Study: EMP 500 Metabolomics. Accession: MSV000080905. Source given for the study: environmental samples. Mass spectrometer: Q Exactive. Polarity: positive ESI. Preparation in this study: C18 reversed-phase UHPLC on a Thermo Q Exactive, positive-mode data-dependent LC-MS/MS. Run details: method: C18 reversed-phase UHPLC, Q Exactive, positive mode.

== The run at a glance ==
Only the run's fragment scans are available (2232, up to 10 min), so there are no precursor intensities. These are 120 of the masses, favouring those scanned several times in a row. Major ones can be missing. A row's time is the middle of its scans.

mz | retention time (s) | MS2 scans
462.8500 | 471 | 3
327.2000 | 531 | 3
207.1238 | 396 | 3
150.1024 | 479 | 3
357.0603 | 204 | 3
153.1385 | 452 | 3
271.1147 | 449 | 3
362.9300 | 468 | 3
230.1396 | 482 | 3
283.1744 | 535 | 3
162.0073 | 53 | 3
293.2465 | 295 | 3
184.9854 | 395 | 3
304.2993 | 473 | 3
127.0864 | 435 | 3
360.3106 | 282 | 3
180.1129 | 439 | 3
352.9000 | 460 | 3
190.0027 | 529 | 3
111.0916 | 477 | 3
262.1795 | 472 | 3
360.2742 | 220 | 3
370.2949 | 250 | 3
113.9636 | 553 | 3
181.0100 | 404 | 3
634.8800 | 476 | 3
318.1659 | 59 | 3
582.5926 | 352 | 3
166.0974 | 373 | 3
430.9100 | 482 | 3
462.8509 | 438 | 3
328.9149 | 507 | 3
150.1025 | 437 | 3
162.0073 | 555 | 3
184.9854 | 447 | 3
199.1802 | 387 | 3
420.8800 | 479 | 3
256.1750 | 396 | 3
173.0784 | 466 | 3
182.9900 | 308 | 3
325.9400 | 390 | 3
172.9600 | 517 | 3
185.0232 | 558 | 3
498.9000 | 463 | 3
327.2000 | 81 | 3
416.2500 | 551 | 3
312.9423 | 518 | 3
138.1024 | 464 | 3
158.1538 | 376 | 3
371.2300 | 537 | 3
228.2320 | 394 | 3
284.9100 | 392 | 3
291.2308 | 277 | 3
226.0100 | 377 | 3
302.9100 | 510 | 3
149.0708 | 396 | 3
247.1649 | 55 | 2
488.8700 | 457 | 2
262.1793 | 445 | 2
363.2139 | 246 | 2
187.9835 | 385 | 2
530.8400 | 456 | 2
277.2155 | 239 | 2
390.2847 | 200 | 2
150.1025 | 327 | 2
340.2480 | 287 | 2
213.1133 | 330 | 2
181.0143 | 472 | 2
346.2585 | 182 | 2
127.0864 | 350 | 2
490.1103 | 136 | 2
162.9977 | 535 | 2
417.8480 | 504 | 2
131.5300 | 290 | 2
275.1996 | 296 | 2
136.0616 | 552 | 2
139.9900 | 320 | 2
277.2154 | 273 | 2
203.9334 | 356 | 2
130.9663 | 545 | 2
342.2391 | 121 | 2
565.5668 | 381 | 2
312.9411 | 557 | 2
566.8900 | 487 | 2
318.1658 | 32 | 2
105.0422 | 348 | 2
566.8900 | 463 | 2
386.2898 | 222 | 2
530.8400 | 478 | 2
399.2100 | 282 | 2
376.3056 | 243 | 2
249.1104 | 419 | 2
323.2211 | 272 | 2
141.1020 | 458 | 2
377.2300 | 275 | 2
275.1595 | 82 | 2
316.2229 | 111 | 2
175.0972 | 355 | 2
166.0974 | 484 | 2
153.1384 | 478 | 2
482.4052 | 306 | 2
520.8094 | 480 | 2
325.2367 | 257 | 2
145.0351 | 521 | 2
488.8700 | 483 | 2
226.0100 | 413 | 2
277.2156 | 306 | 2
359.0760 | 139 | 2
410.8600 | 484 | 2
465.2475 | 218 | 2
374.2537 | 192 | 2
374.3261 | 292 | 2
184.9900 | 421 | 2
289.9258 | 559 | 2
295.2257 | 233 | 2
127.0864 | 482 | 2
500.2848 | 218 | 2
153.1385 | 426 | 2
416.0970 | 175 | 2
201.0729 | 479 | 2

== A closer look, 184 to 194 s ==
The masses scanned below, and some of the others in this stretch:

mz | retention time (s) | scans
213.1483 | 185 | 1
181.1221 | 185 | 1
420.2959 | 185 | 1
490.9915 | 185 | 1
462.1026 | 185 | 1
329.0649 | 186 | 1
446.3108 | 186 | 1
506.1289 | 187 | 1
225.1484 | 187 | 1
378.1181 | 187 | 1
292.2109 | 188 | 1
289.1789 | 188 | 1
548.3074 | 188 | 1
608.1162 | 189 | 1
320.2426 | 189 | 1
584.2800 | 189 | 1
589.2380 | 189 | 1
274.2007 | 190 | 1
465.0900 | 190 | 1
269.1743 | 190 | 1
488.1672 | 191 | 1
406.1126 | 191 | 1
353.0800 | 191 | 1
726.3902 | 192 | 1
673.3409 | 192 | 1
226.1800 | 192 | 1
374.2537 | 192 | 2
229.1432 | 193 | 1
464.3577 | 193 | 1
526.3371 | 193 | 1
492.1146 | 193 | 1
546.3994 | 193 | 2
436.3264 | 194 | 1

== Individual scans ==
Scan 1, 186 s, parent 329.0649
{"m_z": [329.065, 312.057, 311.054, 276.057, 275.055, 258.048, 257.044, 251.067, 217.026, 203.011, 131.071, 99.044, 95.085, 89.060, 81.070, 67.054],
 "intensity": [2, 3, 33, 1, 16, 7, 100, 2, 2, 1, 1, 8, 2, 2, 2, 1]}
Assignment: Ion formula C17H13O7+; adduct and structure open.
Fragment ions:
99.044 C5H7O2+
257.044 C14H9O5+
275.055 C14H11O6+
311.054 C17H11O6+
329.065 C17H13O7+ precursor

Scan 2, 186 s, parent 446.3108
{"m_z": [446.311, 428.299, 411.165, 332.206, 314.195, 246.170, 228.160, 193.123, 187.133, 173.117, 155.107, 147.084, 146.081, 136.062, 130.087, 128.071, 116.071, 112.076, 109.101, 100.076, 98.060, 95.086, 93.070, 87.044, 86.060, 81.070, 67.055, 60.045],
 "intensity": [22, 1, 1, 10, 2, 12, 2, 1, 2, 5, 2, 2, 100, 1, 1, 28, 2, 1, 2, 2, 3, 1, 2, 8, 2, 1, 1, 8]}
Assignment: Best ion formula, uncertain: C23H44NO7+.
Fragment ions:
60.045 C2H6NO+
87.044 C4H7O2+
128.071 C6H10NO2+
146.081 C6H12NO3+
173.117 C9H17O3+
246.170 C12H24NO4+
332.206 C16H30NO6+
446.311 C23H44NO7+ precursor

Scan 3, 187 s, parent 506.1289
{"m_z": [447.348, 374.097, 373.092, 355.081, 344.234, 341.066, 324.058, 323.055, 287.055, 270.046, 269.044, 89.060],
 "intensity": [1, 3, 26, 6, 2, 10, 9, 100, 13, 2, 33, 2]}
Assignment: Ranked ion formulas (unconfirmed): C23H24NO12+, score 0.59. Under C23H24NO12+: assigned product ions: 373.092 C19H17O8+, 355.081 C19H15O7+, 341.066 C18H13O7+, 323.055 C18H11O6+, 287.055 C15H11O6+, 269.044 C15H9O5+. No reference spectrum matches.

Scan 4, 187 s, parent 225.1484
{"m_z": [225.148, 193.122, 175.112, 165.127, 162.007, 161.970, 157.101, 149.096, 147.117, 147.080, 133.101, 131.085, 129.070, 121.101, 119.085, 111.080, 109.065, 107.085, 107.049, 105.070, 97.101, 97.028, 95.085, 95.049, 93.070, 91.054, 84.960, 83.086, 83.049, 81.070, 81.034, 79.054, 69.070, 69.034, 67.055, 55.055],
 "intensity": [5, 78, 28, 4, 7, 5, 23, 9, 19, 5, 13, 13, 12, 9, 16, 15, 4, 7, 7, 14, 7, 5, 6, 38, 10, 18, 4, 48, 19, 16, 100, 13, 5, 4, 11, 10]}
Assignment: C13H21O3+; most likely C13H20O3 as [M+H]+. No structure assigned.
Ranked candidates for C13H20O3 [M+H]+:
0.19 methyl 8-(furan-2-yl)octanoate, COC(=O)CCCCCCCc1ccco1
0.81 none of these
Fragment ions:
55.055 C4H7+
67.055 C5H7+
69.034 C4H5O+
69.070 C5H9+
79.054 C6H7+
81.034 C5H5O+
81.070 C6H9+
83.049 C5H7O+
83.086 C6H11+
91.054 C7H7+
93.070 C7H9+
95.049 C6H7O+
95.085 C7H11+
97.028 C5H5O2+
97.101 C7H13+
105.070 C8H9+
107.049 C7H7O+
107.085 C8H11+
109.065 C7H9O+
111.080 C7H11O+
119.085 C9H11+
121.101 C9H13+
129.070 C10H9+
131.085 C10H11+
133.101 C10H13+
147.080 C10H11O+
147.117 C11H15+
149.096 C10H13O+
157.101 C12H13+
165.127 C11H17O+
175.112 C12H15O+
193.122 C12H17O2+
225.148 C13H21O3+ precursor

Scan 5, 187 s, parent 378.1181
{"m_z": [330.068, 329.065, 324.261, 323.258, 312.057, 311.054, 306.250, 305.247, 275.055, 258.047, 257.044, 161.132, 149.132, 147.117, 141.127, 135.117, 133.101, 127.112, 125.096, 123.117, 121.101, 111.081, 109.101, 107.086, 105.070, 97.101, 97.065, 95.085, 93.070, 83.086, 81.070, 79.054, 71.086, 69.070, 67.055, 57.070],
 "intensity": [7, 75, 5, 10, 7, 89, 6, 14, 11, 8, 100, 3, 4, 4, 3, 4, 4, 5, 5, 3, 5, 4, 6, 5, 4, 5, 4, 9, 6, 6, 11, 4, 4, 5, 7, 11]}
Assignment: C18H20NO8+; most likely C18H16O8 as [M+NH4]+. No structure assigned.
Ranked candidates for C18H16O8 [M+NH4]+:
0.12 COCc1c(O)c(C(=O)O)c(C)c2c1OC(=O)c1c(C)cc(O)cc1O2 (in silico)
0.03 COCc1c(O)cc(C)c2c1Oc1c(cc(O)c(C(=O)O)c1C)OC2=O (in silico)
0.85 none of these
Fragment ions:
57.070 C4H9+
67.055 C5H7+
69.070 C5H9+
81.070 C6H9+
83.086 C6H11+
93.070 C7H9+
95.085 C7H11+
97.101 C7H13+
107.086 C8H11+
109.101 C8H13+
111.081 C7H11O+
121.101 C9H13+
125.096 C8H13O+
127.112 C8H15O+
147.117 C11H15+
257.044 C14H9O5+
275.055 C14H11O6+
311.054 C17H11O6+
329.065 C17H13O7+

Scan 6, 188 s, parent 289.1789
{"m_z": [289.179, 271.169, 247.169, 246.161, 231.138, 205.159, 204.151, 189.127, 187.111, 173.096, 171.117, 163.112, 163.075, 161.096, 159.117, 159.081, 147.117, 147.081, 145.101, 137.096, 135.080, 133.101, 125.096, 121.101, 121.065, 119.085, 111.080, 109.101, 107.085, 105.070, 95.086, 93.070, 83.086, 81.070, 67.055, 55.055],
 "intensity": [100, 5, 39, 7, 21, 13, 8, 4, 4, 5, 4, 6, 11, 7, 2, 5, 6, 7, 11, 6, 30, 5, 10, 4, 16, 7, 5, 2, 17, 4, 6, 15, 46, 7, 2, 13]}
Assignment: Ion formula C18H25O3+; adduct and structure open.
Fragment ions:
55.055 C4H7+
67.055 C5H7+
81.070 C6H9+
83.086 C6H11+
93.070 C7H9+
95.086 C7H11+
105.070 C8H9+
107.085 C8H11+
109.101 C8H13+
111.080 C7H11O+
119.085 C9H11+
121.065 C8H9O+
121.101 C9H13+
125.096 C8H13O+
133.101 C10H13+
135.080 C9H11O+
137.096 C9H13O+
145.101 C11H13+
147.081 C10H11O+
147.117 C11H15+
159.081 C11H11O+
159.117 C12H15+
161.096 C11H13O+
163.075 C10H11O2+
163.112 C11H15O+
171.117 C13H15+
173.096 C12H13O+
187.111 C13H15O+
189.127 C13H17O+
204.151 C14H20O+•
205.159 C14H21O+
231.138 C15H19O2+
246.161 C16H22O2+•
247.169 C16H23O2+
271.169 C18H23O2+
289.179 C18H25O3+ precursor

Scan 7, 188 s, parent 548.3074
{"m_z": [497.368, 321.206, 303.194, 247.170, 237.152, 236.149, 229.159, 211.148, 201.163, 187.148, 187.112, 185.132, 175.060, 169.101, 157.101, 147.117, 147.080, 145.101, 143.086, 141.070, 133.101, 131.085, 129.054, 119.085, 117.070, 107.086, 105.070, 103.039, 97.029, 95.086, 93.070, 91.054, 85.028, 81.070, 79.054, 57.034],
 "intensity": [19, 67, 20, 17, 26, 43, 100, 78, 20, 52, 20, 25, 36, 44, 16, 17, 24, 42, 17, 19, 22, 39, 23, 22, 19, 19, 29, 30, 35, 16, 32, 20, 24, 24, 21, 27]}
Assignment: Best ion formula, uncertain: C27H42N5O7+. This spectrum alone may not be enough to confirm it.
Fragment ions:
57.034 C3H5O+
79.054 C6H7+
81.070 C6H9+
85.028 C4H5O2+
91.054 C7H7+
93.070 C7H9+
95.086 C7H11+
97.029 C5H5O2+
103.039 C4H7O3+
105.070 C8H9+
107.086 C8H11+
117.070 C9H9+
119.085 C9H11+
129.054 C6H9O3+
131.085 C10H11+
133.101 C10H13+
141.070 C11H9+
143.086 C11H11+
145.101 C11H13+
147.080 C10H11O+
147.117 C11H15+
157.101 C12H13+
169.101 C13H13+
175.060 C7H11O5+
185.132 C14H17+
187.112 C13H15O+
187.148 C14H19+
201.163 C15H21+
211.148 C16H19+
229.159 C16H21O+
237.152 C17H19N+•
247.170 C16H23O2+

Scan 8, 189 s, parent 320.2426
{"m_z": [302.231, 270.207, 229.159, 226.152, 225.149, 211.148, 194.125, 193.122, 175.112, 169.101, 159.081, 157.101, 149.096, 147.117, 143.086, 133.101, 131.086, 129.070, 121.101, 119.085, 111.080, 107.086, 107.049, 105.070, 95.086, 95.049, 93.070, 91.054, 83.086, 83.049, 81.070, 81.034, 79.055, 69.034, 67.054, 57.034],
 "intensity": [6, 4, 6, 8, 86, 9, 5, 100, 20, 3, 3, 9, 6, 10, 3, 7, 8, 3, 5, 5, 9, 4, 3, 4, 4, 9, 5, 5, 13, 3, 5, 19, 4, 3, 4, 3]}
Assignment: Best ion formula, uncertain: C16H34NO5+. This ion alone may not settle the call.
Fragment ions:
67.054 C5H7+
79.055 C6H7+
81.034 C5H5O+
81.070 C6H9+
83.086 C6H11+
91.054 C7H7+
93.070 C7H9+
95.049 C6H7O+
107.086 C8H11+
111.080 C7H11O+
119.085 C9H11+
121.101 C9H13+
131.086 C10H11+
133.101 C10H13+
147.117 C11H15+
149.096 C10H13O+
157.101 C12H13+
175.112 C12H15O+
225.149 C13H21O3+
302.231 C16H32NO4+

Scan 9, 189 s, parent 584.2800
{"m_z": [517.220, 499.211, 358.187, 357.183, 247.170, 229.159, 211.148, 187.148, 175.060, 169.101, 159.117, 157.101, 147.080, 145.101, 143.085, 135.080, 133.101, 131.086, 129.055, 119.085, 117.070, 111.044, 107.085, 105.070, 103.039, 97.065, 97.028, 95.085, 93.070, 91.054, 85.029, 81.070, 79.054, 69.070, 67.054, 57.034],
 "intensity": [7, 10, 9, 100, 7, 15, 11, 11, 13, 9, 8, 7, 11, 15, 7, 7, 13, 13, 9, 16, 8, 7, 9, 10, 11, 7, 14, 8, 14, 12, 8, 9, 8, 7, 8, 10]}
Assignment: Low-mass fragments fit 169.101 C13H13+, 159.117 C12H15+, 157.101 C12H13+, 145.101 C11H13+, 143.085 C11H11+, 133.101 C10H13+, 131.086 C10H11+, 119.085 C9H11+, 117.070 C9H9+, 107.085 C8H11+, 105.070 C8H9+, 103.039 C4H7O3+, 95.085 C7H11+, 93.070 C7H9+, 91.054 C7H7+, 85.029 C4H5O2+, 81.070 C6H9+, 79.054 C6H7+, 69.070 C5H9+, 67.054 C5H7+, 57.034 C3H5O+. Ranked ion formulas (unconfirmed): C25H47NO12P+, score 0.09. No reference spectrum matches.

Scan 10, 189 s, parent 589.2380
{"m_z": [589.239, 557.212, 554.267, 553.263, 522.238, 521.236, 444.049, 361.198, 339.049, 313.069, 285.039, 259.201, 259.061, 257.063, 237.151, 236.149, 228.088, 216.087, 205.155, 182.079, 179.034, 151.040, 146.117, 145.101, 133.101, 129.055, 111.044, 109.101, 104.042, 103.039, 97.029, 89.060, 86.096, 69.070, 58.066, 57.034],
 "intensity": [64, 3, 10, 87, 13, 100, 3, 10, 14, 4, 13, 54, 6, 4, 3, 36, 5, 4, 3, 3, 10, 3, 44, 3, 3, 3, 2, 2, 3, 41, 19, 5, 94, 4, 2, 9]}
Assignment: Precursor loses HCl to 553.263. Low-mass fragments fit 103.039 C4H7O3+, 86.096 C5H12N+, 57.034 C3H5O+. No confident formula. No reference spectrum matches.

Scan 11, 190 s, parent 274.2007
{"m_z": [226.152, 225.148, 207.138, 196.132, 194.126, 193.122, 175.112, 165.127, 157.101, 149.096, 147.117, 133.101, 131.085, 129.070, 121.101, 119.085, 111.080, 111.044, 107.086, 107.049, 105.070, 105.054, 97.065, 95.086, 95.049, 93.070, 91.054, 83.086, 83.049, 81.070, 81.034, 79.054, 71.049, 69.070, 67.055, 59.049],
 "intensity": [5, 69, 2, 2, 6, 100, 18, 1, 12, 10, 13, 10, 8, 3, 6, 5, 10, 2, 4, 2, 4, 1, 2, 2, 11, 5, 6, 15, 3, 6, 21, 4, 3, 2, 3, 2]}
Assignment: C14H28NO4+; most likely C14H24O4 as [M+NH4]+. No structure assigned.
Ranked candidates for C14H24O4 [M+NH4]+:
0.21 methyl 7-(2-methoxy-5-oxocyclopentyl)heptanoate, COC(=O)CCCCCCC1C(=O)CCC1OC
0.09 dimethyl (E)-dodec-2-enedioate, COC(=O)C=CCCCCCCCCC(=O)OC
0.70 none of these
Fragment ions:
79.054 C6H7+
81.034 C5H5O+
81.070 C6H9+
83.086 C6H11+
91.054 C7H7+
93.070 C7H9+
95.049 C6H7O+
105.070 C8H9+
107.086 C8H11+
111.080 C7H11O+
119.085 C9H11+
121.101 C9H13+
131.085 C10H11+
133.101 C10H13+
147.117 C11H15+
149.096 C10H13O+
157.101 C12H13+
175.112 C12H15O+
193.122 C12H17O2+
225.148 C13H21O3+

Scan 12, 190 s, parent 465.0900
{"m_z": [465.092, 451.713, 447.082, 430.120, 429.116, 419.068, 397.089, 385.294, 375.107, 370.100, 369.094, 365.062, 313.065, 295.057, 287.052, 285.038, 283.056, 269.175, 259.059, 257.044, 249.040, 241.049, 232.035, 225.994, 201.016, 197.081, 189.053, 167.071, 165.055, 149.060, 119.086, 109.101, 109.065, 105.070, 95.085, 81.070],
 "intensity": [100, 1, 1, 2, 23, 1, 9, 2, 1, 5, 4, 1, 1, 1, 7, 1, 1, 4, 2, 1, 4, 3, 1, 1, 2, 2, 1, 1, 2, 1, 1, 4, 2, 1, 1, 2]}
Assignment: Precursor loses HCl to 429.116. Low-mass fragments fit 119.086 C9H11+, 109.101 C8H13+, 105.070 C8H9+, 95.085 C7H11+, 81.070 C6H9+. No confident formula. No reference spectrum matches.

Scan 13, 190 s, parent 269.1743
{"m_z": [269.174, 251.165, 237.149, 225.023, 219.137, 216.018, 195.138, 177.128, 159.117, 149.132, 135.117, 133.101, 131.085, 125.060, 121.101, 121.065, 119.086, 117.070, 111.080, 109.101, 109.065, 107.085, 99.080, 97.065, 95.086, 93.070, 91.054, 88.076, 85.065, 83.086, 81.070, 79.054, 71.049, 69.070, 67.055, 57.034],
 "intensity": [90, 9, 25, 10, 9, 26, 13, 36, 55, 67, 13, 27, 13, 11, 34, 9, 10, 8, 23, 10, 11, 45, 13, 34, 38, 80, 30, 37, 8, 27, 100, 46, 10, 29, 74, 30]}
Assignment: Ion formula C15H25O4+; adduct and structure open.
Fragment ions:
57.034 C3H5O+
67.055 C5H7+
69.070 C5H9+
71.049 C4H7O+
79.054 C6H7+
81.070 C6H9+
83.086 C6H11+
85.065 C5H9O+
91.054 C7H7+
93.070 C7H9+
95.086 C7H11+
97.065 C6H9O+
99.080 C6H11O+
107.085 C8H11+
109.065 C7H9O+
109.101 C8H13+
111.080 C7H11O+
117.070 C9H9+
119.086 C9H11+
121.065 C8H9O+
121.101 C9H13+
125.060 C7H9O2+
131.085 C10H11+
133.101 C10H13+
135.117 C10H15+
149.132 C11H17+
159.117 C12H15+
177.128 C12H17O+
195.138 C12H19O2+
219.137 C14H19O2+
237.149 C14H21O3+
251.165 C15H23O3+
269.174 C15H25O4+ precursor

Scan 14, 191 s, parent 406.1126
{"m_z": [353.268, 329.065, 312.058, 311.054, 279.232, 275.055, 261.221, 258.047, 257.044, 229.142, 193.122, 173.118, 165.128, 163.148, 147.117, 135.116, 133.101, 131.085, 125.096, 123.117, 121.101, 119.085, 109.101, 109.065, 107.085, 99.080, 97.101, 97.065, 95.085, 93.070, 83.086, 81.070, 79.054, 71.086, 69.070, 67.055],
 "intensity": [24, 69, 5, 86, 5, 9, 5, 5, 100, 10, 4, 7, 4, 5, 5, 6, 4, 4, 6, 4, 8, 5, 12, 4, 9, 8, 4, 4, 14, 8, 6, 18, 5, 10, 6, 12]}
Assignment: Best ion formula, uncertain: C19H20NO9+.
Fragment ions:
67.055 C5H7+
69.070 C5H9+
71.086 C5H11+
79.054 C6H7+
81.070 C6H9+
83.086 C6H11+
93.070 C7H9+
95.085 C7H11+
97.065 C6H9O+
97.101 C7H13+
99.080 C6H11O+
107.085 C8H11+
109.065 C7H9O+
109.101 C8H13+
119.085 C9H11+
121.101 C9H13+
123.117 C9H15+
125.096 C8H13O+
135.116 C10H15+
147.117 C11H15+
257.044 C14H9O5+
275.055 C14H11O6+
311.054 C17H11O6+
329.065 C17H13O7+

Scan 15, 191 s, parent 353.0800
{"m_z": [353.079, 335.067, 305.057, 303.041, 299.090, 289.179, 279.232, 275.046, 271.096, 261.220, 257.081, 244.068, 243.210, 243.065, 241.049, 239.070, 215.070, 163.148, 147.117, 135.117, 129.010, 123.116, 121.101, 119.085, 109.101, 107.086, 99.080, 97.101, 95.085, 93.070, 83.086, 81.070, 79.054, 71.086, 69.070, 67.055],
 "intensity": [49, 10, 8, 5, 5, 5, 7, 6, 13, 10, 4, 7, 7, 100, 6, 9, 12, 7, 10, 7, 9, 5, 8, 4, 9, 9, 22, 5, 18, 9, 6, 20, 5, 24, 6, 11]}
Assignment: Best ion formula, uncertain: C15H17N2O6S+. This spectrum alone may not be enough to confirm it.
Fragment ions:
67.055 C5H7+
69.070 C5H9+
71.086 C5H11+
79.054 C6H7+
81.070 C6H9+
83.086 C6H11+
93.070 C7H9+
95.085 C7H11+
97.101 C7H13+
99.080 C6H11O+
107.086 C8H11+
109.101 C8H13+
119.085 C9H11+
121.101 C9H13+
147.117 C11H15+
257.081 C15H13O4+
305.057 C14H13N2O4S+
353.079 C15H17N2O6S+ precursor

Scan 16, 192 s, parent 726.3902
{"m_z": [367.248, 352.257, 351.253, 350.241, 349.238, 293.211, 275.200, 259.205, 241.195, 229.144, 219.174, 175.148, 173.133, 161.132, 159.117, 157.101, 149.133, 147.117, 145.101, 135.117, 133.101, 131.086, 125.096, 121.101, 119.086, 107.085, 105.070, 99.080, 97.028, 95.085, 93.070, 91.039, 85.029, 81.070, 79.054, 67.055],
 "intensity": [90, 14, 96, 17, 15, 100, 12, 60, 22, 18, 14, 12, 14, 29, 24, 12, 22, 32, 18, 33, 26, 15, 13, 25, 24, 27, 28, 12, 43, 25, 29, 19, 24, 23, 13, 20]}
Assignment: Best ion formula, uncertain: C33H60NO16+. This ion alone may not settle the call.
Fragment ions:
67.055 C5H7+
79.054 C6H7+
81.070 C6H9+
85.029 C4H5O2+
91.039 C3H7O3+
93.070 C7H9+
95.085 C7H11+
97.028 C5H5O2+
99.080 C6H11O+
105.070 C8H9+
107.085 C8H11+
119.086 C9H11+
121.101 C9H13+
125.096 C8H13O+
131.086 C10H11+
133.101 C10H13+
135.117 C10H15+
145.101 C11H13+
147.117 C11H15+
149.133 C11H17+
157.101 C12H13+
159.117 C12H15+
161.132 C12H17+
173.133 C13H17+
175.148 C13H19+
219.174 C15H23O+
229.144 C12H21O4+
241.195 C18H25+
259.205 C18H27O+
275.200 C18H27O2+
293.211 C18H29O3+
349.238 C21H33O4+
351.253 C21H35O4+
367.248 C21H35O5+

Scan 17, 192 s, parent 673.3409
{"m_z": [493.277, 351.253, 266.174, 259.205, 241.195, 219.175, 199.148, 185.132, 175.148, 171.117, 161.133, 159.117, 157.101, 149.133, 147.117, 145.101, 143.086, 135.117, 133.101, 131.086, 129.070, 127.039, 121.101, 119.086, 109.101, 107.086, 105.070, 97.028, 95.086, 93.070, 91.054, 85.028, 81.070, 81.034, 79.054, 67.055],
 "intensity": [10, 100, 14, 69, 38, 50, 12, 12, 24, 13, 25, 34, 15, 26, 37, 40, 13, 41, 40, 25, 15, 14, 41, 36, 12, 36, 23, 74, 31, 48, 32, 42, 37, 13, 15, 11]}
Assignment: Best ion formula, uncertain: C33H53O14+.
Fragment ions:
67.055 C5H7+
79.054 C6H7+
81.034 C5H5O+
81.070 C6H9+
85.028 C4H5O2+
91.054 C7H7+
93.070 C7H9+
95.086 C7H11+
97.028 C5H5O2+
105.070 C8H9+
107.086 C8H11+
109.101 C8H13+
119.086 C9H11+
121.101 C9H13+
127.039 C6H7O3+
129.070 C10H9+
131.086 C10H11+
133.101 C10H13+
135.117 C10H15+
143.086 C11H11+
145.101 C11H13+
147.117 C11H15+
149.133 C11H17+
157.101 C12H13+
159.117 C12H15+
161.133 C12H17+
171.117 C13H15+
175.148 C13H19+
185.132 C14H17+
199.148 C15H19+
219.175 C15H23O+
241.195 C18H25+
259.205 C18H27O+
351.253 C21H35O4+
493.277 C27H41O8+

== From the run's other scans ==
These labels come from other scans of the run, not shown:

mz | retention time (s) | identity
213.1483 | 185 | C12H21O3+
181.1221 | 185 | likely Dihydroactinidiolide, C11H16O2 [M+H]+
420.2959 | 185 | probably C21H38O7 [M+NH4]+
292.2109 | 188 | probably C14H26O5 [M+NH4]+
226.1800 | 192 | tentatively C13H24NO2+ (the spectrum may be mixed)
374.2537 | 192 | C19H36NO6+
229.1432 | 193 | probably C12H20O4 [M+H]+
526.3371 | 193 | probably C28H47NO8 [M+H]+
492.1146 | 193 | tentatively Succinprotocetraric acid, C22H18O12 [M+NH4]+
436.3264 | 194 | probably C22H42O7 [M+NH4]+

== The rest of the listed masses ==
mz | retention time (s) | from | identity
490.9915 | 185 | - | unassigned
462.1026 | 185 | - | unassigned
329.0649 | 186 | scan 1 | C17H13O7+
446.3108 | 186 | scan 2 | tentatively C23H44NO7+
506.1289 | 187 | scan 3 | unassigned
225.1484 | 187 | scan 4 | probably C13H20O3 [M+H]+
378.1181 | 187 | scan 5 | probably C18H16O8 [M+NH4]+
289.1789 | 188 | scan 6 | C18H25O3+
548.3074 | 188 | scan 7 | tentatively C27H42N5O7+
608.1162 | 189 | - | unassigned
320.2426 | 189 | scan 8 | tentatively C16H34NO5+
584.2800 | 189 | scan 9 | unassigned
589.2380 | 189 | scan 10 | unassigned
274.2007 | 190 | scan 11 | probably C14H24O4 [M+NH4]+
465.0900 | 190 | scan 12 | unassigned
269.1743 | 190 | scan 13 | C15H25O4+
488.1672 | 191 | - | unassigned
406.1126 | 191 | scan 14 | tentatively C19H20NO9+
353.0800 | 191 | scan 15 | tentatively C15H17N2O6S+
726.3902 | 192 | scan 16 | tentatively C33H60NO16+
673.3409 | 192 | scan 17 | tentatively C33H53O14+
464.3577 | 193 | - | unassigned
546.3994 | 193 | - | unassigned